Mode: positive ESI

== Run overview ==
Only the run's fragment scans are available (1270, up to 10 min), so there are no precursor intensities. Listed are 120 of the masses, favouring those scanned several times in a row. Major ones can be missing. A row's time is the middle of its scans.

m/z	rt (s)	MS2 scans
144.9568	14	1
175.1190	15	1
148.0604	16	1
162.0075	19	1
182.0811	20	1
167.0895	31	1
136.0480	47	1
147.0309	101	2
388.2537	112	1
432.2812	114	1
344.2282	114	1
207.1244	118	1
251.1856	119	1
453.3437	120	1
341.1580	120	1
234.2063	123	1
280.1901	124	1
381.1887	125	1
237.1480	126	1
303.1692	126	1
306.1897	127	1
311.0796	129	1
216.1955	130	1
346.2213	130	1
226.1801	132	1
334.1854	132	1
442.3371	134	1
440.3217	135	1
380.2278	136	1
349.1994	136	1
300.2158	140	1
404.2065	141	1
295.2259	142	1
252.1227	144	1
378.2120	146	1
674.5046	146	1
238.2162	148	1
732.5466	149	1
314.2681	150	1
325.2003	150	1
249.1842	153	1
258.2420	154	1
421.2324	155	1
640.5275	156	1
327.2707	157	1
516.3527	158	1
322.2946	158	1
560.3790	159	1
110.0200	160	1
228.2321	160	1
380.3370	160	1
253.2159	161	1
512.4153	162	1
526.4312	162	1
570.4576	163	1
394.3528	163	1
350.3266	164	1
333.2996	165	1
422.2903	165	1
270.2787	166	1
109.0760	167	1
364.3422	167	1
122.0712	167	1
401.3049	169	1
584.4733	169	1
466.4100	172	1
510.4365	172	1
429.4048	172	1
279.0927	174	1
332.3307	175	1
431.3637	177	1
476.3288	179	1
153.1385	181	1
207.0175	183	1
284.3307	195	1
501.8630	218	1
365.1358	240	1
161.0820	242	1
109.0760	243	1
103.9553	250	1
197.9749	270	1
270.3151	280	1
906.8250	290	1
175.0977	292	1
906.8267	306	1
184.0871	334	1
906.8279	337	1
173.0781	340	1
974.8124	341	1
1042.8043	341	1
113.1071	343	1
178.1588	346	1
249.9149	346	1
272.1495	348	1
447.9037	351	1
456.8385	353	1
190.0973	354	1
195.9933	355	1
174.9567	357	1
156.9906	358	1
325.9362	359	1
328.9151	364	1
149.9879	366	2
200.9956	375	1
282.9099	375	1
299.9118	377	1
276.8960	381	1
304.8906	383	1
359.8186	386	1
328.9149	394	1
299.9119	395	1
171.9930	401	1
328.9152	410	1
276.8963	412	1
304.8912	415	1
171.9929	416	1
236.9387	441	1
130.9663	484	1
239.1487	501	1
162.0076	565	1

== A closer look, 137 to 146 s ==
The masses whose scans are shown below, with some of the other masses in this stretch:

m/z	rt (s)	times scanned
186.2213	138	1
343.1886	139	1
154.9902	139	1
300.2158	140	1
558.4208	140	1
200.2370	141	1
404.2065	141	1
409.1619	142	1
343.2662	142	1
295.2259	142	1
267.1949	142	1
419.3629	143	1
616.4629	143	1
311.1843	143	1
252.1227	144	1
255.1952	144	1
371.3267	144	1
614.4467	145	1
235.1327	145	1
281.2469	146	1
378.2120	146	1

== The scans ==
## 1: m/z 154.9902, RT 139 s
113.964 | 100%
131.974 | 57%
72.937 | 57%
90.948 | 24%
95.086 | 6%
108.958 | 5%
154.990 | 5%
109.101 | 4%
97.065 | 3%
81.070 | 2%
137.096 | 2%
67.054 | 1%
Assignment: Likely inorganic or metal-containing ion. Estimated probability 0.80.

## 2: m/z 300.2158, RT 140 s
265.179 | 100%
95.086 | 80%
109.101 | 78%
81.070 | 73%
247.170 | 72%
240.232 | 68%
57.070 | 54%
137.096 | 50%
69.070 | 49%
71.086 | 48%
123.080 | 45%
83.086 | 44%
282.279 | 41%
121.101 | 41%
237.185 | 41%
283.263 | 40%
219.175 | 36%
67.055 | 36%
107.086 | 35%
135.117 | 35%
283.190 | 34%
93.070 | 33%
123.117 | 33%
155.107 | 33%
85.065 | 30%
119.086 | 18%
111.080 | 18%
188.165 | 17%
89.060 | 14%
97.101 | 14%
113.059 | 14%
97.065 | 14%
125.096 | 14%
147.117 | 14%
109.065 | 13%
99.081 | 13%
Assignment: The ion is C16H30NO4+. Estimated probability 0.99.

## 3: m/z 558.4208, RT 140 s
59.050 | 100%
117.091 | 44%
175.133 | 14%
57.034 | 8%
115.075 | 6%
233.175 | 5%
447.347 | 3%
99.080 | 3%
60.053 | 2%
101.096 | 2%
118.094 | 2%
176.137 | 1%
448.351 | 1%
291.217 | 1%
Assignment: Peaks explained: 175.133 C9H19O3+, 117.091 C6H13O2+, 59.050 C3H7O+. [M+NH4]+ of C27H56O10: PPG (9), CC(O)COC(C)COC(C)COC(C)COC(C)COC(C)COC(C)COC(C)COC(C)CO, or an isomer much like it. Estimated probability 0.93. Likely class: Organooxygen compounds.
Candidates for C27H56O10 [M+NH4]+, with the chance of each: PPG (9), CC(O)COC(C)COC(C)COC(C)COC(C)COC(C)COC(C)COC(C)COC(C)CO 49%; none of these 51%

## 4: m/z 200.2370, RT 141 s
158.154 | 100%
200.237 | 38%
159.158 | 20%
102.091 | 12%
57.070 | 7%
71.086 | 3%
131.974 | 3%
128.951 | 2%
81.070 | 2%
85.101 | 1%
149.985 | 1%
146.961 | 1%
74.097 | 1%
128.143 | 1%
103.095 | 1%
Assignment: The ion is C13H30N+. Much of the strong signal is not assigned to this ion.

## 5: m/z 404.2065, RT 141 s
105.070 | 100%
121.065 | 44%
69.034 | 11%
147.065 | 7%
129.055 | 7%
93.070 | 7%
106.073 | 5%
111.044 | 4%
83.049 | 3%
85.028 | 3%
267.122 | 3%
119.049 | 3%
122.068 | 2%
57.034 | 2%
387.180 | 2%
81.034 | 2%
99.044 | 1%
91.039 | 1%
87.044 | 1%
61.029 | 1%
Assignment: Likely formula C22H26O6 ([M+NH4]+, ion C22H30NO6+). Estimated probability 0.98.
Candidates for C22H26O6 [M+NH4]+, with the chance of each: Cc1ccc(C2OC3COC(c4ccc(C)cc4)OC3C(C(O)CO)O2)cc1 47%; Cc1ccc(C2OCC(C(O)C(O)C3COC(c4ccc(C)cc4)O3)O2)cc1 9%; Cc1ccccc1C1OC2COC(c3ccccc3C)OC2C(C(O)CO)O1 4%; Cc1ccc(C2OCC(C3OC(c4ccc(C)cc4)OC3C(O)CO)O2)cc1 3%; none of these 37%

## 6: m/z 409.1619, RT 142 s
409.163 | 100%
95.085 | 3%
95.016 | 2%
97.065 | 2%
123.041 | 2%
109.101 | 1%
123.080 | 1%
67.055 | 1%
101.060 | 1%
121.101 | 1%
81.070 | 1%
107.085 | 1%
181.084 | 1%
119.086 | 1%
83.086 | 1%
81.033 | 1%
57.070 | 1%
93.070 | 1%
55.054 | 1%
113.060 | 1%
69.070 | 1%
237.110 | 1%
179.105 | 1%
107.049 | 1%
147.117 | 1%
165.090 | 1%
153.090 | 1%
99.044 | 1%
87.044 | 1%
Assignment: Comes out with scan 5, and together they fit one molecule, C22H26O6, as [M+NH4]+ there and [M+Na]+ here. The ion is then C22H26NaO6+.

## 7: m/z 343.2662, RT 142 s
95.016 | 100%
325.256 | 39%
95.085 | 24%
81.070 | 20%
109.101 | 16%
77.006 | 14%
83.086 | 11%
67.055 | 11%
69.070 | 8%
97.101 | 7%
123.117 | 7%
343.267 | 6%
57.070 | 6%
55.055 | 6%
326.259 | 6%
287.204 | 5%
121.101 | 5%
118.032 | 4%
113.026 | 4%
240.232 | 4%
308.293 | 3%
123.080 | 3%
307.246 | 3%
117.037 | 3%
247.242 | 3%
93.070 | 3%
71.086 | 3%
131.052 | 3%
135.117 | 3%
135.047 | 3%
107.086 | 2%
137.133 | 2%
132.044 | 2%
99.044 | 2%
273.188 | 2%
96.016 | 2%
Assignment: Precursor loses H2O to 325.256. Assigned product ions: 325.256 C20H37OS+, 95.085 C7H11+, 95.016 C2H7O2S+, 81.070 C6H9+. Best ion formula, uncertain: C20H39O2S+. Estimated probability 0.62.
Candidates for C20H38O2S [M+H]+, with the chance of each: CCCCCC=CCC=CCCCCCCCCS(=O)CCO (in silico) 16%; none of these 84%

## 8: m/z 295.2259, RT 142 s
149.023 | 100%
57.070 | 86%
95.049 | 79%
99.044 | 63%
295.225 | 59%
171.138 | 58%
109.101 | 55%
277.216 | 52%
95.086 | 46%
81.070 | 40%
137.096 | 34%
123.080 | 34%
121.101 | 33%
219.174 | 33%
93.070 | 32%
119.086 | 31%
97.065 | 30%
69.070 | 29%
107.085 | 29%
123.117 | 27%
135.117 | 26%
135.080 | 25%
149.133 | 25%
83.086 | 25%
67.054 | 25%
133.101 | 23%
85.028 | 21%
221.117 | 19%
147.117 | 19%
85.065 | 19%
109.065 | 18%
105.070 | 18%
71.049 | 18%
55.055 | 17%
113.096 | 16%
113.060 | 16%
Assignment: Precursor loses H2O to 277.216. The ion is C18H31O3+. Estimated probability 1.00.

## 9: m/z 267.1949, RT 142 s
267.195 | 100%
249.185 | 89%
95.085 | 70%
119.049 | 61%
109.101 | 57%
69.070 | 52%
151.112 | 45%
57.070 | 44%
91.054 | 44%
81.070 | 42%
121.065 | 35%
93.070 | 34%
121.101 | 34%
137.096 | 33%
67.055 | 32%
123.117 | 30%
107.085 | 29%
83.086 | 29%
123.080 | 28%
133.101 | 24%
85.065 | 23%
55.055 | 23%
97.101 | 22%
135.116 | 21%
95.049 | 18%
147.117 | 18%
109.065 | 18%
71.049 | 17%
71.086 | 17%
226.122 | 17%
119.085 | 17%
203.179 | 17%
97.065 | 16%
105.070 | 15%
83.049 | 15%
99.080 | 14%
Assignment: Level 3: related to FA 18:3;O, with -C2H4 (-28.0313 Da). Likely C16H26O3, observed as [M+H]+. Probably C2H4 fewer (chain two carbons shorter); the site is not known. Treat the relationship as a lead only.

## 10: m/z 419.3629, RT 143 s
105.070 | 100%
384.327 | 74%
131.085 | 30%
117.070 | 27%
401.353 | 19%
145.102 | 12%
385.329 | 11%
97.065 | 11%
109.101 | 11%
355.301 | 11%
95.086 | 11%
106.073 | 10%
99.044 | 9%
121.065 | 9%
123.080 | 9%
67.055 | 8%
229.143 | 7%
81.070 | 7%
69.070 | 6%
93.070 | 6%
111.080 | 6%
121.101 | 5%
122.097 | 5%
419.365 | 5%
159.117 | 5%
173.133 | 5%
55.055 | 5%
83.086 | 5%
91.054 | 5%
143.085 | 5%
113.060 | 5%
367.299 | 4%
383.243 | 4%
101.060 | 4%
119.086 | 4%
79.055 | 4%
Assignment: Likely formula C26H46N2O2 ([M+H]+, ion C26H47N2O2+). Estimated probability 0.82.

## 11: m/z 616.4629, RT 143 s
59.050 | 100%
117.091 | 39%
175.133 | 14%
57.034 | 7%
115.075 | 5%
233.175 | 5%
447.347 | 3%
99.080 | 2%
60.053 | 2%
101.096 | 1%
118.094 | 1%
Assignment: [M+NH4]+ of C30H62O11: PPG (10), CC(O)COC(C)COC(C)COC(C)COC(C)COC(C)COC(C)COC(C)COC(C)COC(C)CO, or an isomer much like it. Estimated probability 0.99. Likely class: Organooxygen compounds.
Candidates for C30H62O11 [M+NH4]+, with the chance of each: PPG (10), CC(O)COC(C)COC(C)COC(C)COC(C)COC(C)COC(C)COC(C)COC(C)COC(C)CO 41%; CC(O)COC(C)COC(C)COC(C)COC(C)COCC(C)OCC(C)OCC(C)OCC(C)OCC(C)O 6%; none of these 53%

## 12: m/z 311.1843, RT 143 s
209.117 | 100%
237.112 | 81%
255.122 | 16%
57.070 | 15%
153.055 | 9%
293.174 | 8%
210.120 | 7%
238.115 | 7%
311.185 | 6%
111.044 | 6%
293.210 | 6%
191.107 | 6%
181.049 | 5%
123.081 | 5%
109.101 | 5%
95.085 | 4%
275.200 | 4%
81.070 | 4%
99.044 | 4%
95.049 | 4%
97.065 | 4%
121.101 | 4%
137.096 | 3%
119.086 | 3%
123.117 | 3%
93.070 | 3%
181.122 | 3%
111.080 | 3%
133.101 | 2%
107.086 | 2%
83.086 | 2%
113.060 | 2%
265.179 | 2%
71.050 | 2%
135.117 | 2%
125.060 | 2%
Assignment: The ion is C17H27O5+. Estimated probability 0.99.

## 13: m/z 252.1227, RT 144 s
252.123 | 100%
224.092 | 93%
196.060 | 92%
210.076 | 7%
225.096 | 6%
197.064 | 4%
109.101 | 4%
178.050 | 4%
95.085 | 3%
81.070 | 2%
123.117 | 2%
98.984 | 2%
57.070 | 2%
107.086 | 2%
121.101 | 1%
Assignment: Precursor loses C2H4 to 224.092, C4H8 to 196.060. [M+H]+ of C13H17NO4; a weak lead is CCOC(=O)c1cc(C(=O)OCC)c(C)nc1C or something close to it. Estimated probability 0.52. Likely class: Pyridines and derivatives.
Candidates for C13H17NO4 [M+H]+, with the chance of each: CCOC(=O)c1cc(C(=O)OCC)c(C)nc1C 42%; diethyl 2-ethylpyridine-3,5-dicarboxylate, CCOC(=O)c1cnc(CC)c(C(=O)OCC)c1 8%; none of these 50%

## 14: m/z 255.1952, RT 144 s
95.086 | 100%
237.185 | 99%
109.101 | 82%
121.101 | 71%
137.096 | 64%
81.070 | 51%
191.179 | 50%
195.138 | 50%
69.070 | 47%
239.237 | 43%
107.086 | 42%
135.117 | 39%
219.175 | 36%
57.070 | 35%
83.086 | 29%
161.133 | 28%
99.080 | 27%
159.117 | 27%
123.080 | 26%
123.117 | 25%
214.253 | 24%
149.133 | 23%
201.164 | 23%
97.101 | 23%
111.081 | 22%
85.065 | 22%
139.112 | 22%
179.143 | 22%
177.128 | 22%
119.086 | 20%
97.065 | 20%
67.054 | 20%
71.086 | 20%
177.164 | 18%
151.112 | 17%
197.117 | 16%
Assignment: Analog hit: 8-hydroxy-8-(3-octyloxiran-2-yl)octanoic acid | CCCCCCCCC1OC1C(O)CCCCCCC(=O)O | [M+H-H2O]+ | delta -42.0470 | -C3H6. Ion formula C15H27O3+. Treat the relationship as a lead only.

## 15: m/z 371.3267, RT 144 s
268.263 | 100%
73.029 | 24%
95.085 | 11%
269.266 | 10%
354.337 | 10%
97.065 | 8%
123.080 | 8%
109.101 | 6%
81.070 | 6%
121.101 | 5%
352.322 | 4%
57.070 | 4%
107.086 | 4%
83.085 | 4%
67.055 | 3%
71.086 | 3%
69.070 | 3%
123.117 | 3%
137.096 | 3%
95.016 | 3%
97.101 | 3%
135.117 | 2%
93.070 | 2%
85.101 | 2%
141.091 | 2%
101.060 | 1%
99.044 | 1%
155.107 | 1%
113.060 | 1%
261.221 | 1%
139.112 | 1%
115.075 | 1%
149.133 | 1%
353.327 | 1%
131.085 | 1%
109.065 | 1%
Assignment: [M]+ of C21H43N2O3. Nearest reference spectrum Myristamidopropyl betaine, CCCCCCCCCCCCCC(=O)NCCC[N+](C)(C)CC(=O)O; the fit is partial, so an isomer is as likely. Branching and double-bond position are not determined by this spectrum.

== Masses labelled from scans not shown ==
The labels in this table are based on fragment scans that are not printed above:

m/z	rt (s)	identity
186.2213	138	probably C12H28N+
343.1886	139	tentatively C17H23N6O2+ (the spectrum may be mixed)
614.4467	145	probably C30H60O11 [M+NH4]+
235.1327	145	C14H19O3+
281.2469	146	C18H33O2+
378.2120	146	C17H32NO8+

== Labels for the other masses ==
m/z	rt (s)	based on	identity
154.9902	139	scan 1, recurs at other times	probably an inorganic or metal-containing ion (perhaps background, or a peak's tail)
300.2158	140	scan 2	C16H30NO4+
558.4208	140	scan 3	PPG (9) or an isomer, C27H56O10 [M+NH4]+, usually a lab contaminant
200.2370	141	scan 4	probably C13H30N+ (the spectrum may be mixed)
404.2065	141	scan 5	probably C22H26O6 [M+NH4]+
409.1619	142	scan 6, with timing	probably [M+Na]+ of the molecule that gives 404.2065 (C22H26O6)
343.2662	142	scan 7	tentatively C20H39O2S+
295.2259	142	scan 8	C18H31O3+
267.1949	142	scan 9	probably C16H26O3 [M+H]+
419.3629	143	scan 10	probably C26H46N2O2 [M+H]+
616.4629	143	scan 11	PPG (10) or an isomer, C30H62O11 [M+NH4]+, usually a lab contaminant
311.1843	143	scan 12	C17H27O5+
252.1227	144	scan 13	tentatively CCOC(=O)c1cc(C(=O)OCC)c(C)nc1C or an isomer, C13H17NO4 [M+H]+
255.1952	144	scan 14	C15H27O3+
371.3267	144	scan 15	tentatively Myristamidopropyl betaine or an isomer, C21H43N2O3 [M]+, usually a lab contaminant

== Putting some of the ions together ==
- At 141 s, 2 masses probably come from one molecule, C22H26O6: 404.2065 [M+NH4]+ and 409.1619 [M+Na]+.